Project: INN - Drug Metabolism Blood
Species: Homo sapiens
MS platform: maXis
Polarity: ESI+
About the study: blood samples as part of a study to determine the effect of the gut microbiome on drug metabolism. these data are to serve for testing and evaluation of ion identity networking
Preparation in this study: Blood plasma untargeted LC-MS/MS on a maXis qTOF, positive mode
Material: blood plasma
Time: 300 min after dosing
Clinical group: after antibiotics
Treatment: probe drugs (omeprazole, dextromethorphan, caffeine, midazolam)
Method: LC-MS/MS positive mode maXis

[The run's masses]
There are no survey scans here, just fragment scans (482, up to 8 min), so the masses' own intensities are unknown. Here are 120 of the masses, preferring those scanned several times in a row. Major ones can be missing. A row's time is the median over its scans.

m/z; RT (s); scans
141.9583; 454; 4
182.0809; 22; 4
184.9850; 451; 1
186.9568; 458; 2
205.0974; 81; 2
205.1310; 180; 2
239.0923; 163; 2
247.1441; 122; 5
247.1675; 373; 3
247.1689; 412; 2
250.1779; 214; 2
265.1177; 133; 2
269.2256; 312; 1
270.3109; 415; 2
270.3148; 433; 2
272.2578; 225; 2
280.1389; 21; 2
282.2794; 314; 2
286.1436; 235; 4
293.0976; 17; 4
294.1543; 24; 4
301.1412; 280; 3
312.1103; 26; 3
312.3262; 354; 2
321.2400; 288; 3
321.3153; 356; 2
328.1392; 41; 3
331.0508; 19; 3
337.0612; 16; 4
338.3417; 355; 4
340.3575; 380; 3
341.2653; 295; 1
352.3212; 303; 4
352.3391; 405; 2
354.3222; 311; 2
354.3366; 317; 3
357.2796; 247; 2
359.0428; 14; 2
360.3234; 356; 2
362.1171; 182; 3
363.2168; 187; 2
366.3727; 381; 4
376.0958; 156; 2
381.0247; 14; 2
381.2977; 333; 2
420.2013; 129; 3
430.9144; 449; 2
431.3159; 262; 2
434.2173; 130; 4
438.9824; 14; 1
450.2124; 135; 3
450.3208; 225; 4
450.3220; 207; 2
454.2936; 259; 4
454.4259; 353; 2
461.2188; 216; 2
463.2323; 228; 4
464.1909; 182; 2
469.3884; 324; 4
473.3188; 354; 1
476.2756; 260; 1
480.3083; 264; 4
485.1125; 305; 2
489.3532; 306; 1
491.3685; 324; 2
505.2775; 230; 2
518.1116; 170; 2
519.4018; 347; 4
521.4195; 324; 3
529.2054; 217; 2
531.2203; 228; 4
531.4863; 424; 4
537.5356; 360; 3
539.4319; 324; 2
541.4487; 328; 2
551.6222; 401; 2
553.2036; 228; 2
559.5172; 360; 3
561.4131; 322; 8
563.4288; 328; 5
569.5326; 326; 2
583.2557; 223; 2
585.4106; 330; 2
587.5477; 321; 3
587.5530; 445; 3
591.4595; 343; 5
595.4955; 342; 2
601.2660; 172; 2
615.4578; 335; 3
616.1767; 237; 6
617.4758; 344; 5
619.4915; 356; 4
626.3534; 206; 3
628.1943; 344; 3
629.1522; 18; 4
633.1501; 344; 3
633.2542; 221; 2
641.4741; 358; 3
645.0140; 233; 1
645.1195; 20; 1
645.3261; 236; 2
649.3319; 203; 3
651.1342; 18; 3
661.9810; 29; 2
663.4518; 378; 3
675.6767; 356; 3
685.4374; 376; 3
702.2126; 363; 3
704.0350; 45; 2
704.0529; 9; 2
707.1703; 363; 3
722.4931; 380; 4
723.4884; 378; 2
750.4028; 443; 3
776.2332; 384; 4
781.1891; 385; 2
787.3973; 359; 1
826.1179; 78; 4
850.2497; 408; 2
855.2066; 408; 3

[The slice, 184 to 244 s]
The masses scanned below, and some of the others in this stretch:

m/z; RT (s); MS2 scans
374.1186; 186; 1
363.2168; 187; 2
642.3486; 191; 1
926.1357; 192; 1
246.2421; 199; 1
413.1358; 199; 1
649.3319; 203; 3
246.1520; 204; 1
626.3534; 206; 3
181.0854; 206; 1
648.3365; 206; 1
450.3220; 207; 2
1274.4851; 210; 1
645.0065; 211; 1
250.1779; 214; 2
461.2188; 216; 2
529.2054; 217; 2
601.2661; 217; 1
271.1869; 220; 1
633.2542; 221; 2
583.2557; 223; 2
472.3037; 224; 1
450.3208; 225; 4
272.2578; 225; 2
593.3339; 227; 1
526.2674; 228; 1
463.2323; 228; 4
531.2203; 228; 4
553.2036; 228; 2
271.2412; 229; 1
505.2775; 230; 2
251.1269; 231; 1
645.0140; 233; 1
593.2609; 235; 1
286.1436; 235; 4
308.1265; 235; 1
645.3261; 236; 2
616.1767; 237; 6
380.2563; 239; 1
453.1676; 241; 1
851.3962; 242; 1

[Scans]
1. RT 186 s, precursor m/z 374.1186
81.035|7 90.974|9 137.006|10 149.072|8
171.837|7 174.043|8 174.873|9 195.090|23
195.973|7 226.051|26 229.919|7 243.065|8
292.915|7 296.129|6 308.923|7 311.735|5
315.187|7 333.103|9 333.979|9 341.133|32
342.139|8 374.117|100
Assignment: Tentative formulas, best first: C18H20N3O4S+ 0.56. The first would be C18H19N3O4S as [M+H]+. If C18H20N3O4S+: fragments: 296.129 C18H18NO3+, 243.065 C14H11O4+, 195.090 C13H11N2+, 149.072 C8H9N2O+, 137.006 C7H5OS+, 81.035 C5H5O+.

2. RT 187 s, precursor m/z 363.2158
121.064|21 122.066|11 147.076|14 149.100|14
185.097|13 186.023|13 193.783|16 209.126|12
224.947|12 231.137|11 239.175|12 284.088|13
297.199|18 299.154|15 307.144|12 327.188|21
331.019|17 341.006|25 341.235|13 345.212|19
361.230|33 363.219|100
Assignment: Tentative composition C21H31O5+. This scan alone may not settle the call. Some main peaks are unassigned, so the spectrum may be mixed.

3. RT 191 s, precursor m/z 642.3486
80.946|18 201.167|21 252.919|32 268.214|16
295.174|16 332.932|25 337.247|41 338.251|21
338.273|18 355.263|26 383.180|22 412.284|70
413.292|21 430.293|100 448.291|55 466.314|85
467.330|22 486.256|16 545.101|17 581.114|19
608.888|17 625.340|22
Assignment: Tentative composition C32H52NO12+. This scan alone may not settle the call.
Peak formulas, by exact mass: 486.256 = C20H40NO12+; 466.314 = C26H44NO6+; 448.291 = C22H42NO8+; 430.293 = C26H40NO4+; 413.292 = C23H41O6+; 412.284 = C26H38NO3+; 355.263 = C24H35O2+; 295.174 = C13H27O7+
Chance of each structure for C32H51NO12 [M+H]+: CC(CCC(=O)NCC(=O)O)C1CCC2C3C(O)CC4CC(OC5OC(C(=O)O)C(O)C(O)C5O)CCC4(C)C3CC(O)C12C, p=24%; CC(CCC(=O)NCC(=O)O)C1CCC2C3CCC4CC(OC5OC(C(=O)O)C(O)C(O)C5O)CC(O)C4(C)C3CC(O)C12C, p=4%; other, p=72%

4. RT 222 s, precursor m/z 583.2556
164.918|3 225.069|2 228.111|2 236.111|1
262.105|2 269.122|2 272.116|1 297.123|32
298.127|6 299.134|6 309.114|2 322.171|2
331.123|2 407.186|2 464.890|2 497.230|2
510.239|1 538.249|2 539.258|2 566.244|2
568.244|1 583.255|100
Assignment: Tentative composition C33H35N4O6+.
Peak formulas, by exact mass: 583.255 = precursor; 510.239 = C31H32N3O4+ (loss of C2H3NO2); 299.134 = C12H19N4O5+; 269.122 = C11H17N4O4+; 236.111 = C9H18NO6+
Chance of each structure for C33H34N4O6 [M+H]+: C=CC1=C(C)C(=O)NC1=Cc1[nH]c(Cc2[nH]c3c(c2CCC(=O)O)C(C)C2=C(C=C)C(=O)NC2=C3)c(CCC(=O)O)c1C, p=22%; other, p=78%

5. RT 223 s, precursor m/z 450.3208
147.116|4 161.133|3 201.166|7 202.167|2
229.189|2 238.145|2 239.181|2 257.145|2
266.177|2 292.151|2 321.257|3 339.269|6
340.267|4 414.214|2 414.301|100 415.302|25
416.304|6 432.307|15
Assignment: [M+H]+ of C26H43NO5. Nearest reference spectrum Glycoursodeoxycholic acid, CC(CCC(=O)NCC(=O)O)C1CCC2C3C(O)CC4CC(O)CCC4(C)C3CCC12C; the fit is partial, so an isomer is as likely. The spectrum does not separate it from Glycohyodeoxycholic acid (CC(CCC(=O)NCC(=O)O)C1CCC2C3CC(O)C4CC(O)CCC4(C)C3CCC12C). (Lipids and lipid-like molecules > Steroids and steroid derivatives).
Peak formulas, by exact mass: 432.307 = C26H42NO4+ (loss of H2O); 414.301 = C26H40NO3+ (loss of 2 H2O); 340.267 = C23H34NO+; 339.269 = C24H35O+; 321.257 = C24H33+; 238.145 = C13H20NO3+; 201.166 = C15H21+

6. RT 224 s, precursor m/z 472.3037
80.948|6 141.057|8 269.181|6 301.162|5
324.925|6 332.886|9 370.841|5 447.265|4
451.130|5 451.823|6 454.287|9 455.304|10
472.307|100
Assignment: Elutes with scan 5, and together they fit one molecule, C26H43NO5, as [M+H]+ there and [M+Na]+ here. The ion is then C26H43NNaO5+.

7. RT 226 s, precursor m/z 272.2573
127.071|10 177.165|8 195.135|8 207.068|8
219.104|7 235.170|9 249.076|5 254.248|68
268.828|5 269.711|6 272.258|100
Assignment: Tentative composition C16H34NO2+.
Peak formulas, by exact mass: 272.258 = precursor; 254.248 = C16H32NO+ (loss of H2O); 177.165 = C13H21+
Chance of each structure for C16H33NO2 [M+H]+: 3-dehydrohexadecasphinganine, CCCCCCCCCCCCCC(=O)C(N)CO, p=11%; other, p=89%

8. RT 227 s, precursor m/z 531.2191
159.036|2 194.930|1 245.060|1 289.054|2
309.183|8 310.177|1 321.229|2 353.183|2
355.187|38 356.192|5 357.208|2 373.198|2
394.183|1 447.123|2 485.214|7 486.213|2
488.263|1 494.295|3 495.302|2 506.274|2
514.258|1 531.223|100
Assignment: Tentative composition C26H36NaO10+.
Peak formulas, by exact mass: 531.223 = precursor; 485.214 = C25H34NaO8+ (loss of CH2O2); 447.123 = C20H24NaO10+ (loss of C6H12); 355.187 = C20H28NaO4+

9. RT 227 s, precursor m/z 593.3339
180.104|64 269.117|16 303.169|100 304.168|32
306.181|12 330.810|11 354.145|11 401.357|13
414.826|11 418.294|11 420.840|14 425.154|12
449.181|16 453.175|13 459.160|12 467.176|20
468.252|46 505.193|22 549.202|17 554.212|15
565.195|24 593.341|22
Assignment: Ion C33H45N4O6+, likely [M+H]+ of C33H44N4O6; structure open. Likely class: Tetrapyrroles and derivatives.
Peak formulas, by exact mass: 453.175 = C23H25N4O6+; 449.181 = C24H25N4O5+; 354.145 = C19H20N3O4+; 306.181 = C16H24N3O3+; 269.117 = C17H17O3+; 180.104 = C10H14NO2+
Chance of each structure for C33H44N4O6 [M+H]+: Urobilinogen, CCC1=C(C)C(Cc2[nH]c(Cc3[nH]c(CC4NC(=O)C(C)=C4CC)c(C)c3CCC(=O)O)c(CCC(=O)O)c2C)NC1=O, p=46%; CCC1=C(C)C(Cc2[nH]c(Cc3[nH]c(CC4NC(=O)C(CC)=C4C)c(C)c3CCC(=O)O)c(CCC(=O)O)c2C)NC1=O, p=5%; other, p=49%

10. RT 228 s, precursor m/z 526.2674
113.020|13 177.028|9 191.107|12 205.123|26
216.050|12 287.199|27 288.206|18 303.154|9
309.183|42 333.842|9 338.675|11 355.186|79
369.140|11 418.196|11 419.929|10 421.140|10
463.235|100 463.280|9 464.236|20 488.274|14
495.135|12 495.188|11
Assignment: Tentative composition C26H40NO10+. Another ion of the same compound would help confirm this.
Peak formulas, by exact mass: 463.235 = C25H35O8+ (loss of CH5NO2); 287.199 = C19H27O2+; 216.050 = C8H10NO6+; 205.123 = C13H17O2+; 191.107 = C12H15O2+

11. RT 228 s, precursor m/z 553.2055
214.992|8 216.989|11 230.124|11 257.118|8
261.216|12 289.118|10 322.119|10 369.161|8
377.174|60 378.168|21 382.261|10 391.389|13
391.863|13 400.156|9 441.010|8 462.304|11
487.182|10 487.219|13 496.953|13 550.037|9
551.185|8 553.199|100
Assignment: Precursor loses C6H8O6 to 377.174.

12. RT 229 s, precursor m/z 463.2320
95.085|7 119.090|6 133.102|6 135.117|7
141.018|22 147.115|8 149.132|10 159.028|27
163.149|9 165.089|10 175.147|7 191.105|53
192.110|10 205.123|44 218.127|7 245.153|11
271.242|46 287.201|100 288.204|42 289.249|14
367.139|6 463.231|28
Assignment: Tentative composition C25H35O8+. This scan alone may not settle the call.
Peak formulas, by exact mass: 463.231 = precursor; 367.139 = C18H23O8+ (loss of C7H12); 287.201 = C19H27O2+; 271.242 = C20H31+; 245.153 = C16H21O2+; 205.123 = C13H17O2+; 191.105 = C12H15O2+; 175.147 = C13H19+; 165.089 = C10H13O2+; 163.149 = C12H19+; 159.028 = C6H7O5+; 149.132 = C11H17+; 141.018 = C6H5O4+; 135.117 = C10H15+; 133.102 = C10H13+; 95.085 = C7H11+

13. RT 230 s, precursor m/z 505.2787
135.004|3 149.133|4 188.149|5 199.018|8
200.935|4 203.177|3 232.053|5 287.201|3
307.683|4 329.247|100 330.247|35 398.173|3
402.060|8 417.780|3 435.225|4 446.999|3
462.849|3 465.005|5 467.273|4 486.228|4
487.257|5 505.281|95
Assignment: Ion C26H42NaO8+, likely [M+Na]+ of C26H42O8; structure open. This scan alone may not settle the call.

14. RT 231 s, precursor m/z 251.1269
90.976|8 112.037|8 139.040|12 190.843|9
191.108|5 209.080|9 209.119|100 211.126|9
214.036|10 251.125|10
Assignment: Ion C14H19O4+, likely [M+H]+ of C14H18O4; structure open. This scan alone may not settle the call.
Peak formulas, by exact mass: 251.125 = precursor; 209.119 = C12H17O3+ (loss of C2H2O); 209.080 = C11H13O4+ (loss of C3H6); 191.108 = C12H15O2+ (loss of C2H4O2); 139.040 = C7H7O3+

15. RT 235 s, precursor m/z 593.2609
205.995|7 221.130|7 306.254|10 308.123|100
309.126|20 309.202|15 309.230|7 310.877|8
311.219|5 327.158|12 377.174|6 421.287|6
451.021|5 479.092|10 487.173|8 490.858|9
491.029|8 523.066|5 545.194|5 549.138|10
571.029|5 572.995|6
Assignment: Ion formula C34H38N2NaO6+; adduct and structure open. This scan alone may not settle the call.

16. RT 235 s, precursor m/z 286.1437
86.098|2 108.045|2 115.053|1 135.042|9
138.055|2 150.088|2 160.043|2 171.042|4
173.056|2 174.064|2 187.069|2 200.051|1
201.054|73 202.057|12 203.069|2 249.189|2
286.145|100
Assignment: C17H19NO3, [M+H]+: Piperine or an isomer (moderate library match). c1cc(C=CC=CC(=O)N2CCCCC2)cc2c1OCO2. (Alkaloids and derivatives).
Peak formulas, by exact mass: 286.145 = precursor; 201.054 = C12H9O3+ (loss of C5H11N); 171.042 = C11H7O2+; 135.042 = C8H7O2+

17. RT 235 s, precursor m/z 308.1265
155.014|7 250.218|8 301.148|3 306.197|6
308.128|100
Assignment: Elutes with scan 16, and the two masses fit one molecule, C17H19NO3, as [M+H]+ there and [M+Na]+ here. The ion is then C17H19NNaO3+.

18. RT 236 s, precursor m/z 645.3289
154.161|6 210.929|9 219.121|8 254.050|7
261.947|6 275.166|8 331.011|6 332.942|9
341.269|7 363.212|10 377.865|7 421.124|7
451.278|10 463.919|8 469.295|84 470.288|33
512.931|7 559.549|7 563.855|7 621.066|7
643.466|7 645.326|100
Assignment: Tentative composition C33H50NaO11+. This scan alone may not settle the call.
Peak formulas, by exact mass: 645.326 = precursor; 451.278 = C27H40NaO4+; 363.212 = C19H32NaO5+; 275.166 = C17H23O3+; 219.121 = C10H19O5+

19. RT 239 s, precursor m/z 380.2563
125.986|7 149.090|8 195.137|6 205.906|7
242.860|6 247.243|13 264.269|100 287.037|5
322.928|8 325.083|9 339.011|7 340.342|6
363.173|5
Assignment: Ion formula C18H39NO5P+; adduct and structure open. Some main peaks are unassigned, so the spectrum may be mixed.

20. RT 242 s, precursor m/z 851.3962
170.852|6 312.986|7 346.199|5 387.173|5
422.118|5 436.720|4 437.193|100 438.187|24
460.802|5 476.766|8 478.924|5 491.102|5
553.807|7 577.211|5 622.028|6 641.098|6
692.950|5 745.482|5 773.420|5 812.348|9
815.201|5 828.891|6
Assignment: Tentative composition C48H60NaO12+. This scan alone may not settle the call.
Peak formulas, by exact mass: 491.102 = C26H19O10+

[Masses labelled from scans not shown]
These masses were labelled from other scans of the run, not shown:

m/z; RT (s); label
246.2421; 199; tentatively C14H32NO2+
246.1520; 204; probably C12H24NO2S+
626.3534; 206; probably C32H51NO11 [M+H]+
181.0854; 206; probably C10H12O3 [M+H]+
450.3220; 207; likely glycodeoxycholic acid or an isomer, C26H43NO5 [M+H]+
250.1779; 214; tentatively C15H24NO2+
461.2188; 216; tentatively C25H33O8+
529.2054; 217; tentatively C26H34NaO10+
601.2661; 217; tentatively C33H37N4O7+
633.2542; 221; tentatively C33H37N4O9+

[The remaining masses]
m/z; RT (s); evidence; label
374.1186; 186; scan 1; unlabelled
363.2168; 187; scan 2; tentatively C21H31O5+ (the spectrum may be mixed)
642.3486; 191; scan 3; tentatively C32H52NO12+
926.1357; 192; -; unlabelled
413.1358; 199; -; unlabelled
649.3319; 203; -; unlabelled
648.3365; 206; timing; probably [M+Na]+ of the molecule that gives 626.3534 (C32H51NO11)
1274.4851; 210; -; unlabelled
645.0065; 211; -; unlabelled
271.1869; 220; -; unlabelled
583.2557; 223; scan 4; tentatively C33H35N4O6+
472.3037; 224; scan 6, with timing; probably [M+Na]+ of the molecule that gives 450.3208 (tentatively Glycoursodeoxycholic acid or an isomer)
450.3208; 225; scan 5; tentatively Glycoursodeoxycholic acid or an isomer, C26H43NO5 [M+H]+
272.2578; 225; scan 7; tentatively C16H34NO2+
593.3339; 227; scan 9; probably C33H44N4O6 [M+H]+
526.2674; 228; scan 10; tentatively C26H40NO10+
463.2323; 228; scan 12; tentatively C25H35O8+
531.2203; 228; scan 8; tentatively C26H36NaO10+
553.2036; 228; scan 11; unlabelled
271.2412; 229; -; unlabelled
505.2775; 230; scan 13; probably C26H42O8 [M+Na]+
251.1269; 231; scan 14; probably C14H18O4 [M+H]+
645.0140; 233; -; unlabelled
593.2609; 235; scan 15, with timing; probably [2M+Na]+ of the molecule that gives 286.1436 (tentatively Piperine or an isomer)
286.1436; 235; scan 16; tentatively Piperine or an isomer, C17H19NO3 [M+H]+
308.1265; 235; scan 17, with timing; probably [M+Na]+ of the molecule that gives 286.1436 (tentatively Piperine or an isomer)
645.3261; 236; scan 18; tentatively C33H50NaO11+
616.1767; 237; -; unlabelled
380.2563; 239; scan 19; probably C18H39NO5P+ (the spectrum may be mixed)
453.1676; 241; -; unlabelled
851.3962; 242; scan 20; tentatively C48H60NaO12+

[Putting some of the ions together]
- At 206 s, 2 masses probably come from one molecule, C32H51NO11: 626.3534 [M+H]+ and 648.3365 [M+Na]+.
- At 225 s, 2 masses probably come from one molecule, tentatively Glycoursodeoxycholic acid or an isomer (C26H43NO5): 450.3208 [M+H]+ and 472.3037 [M+Na]+.
- At 235 s, 3 masses probably come from one molecule, tentatively Piperine or an isomer (C17H19NO3): 286.1436 [M+H]+, 308.1265 [M+Na]+ and 593.2609 [2M+Na]+.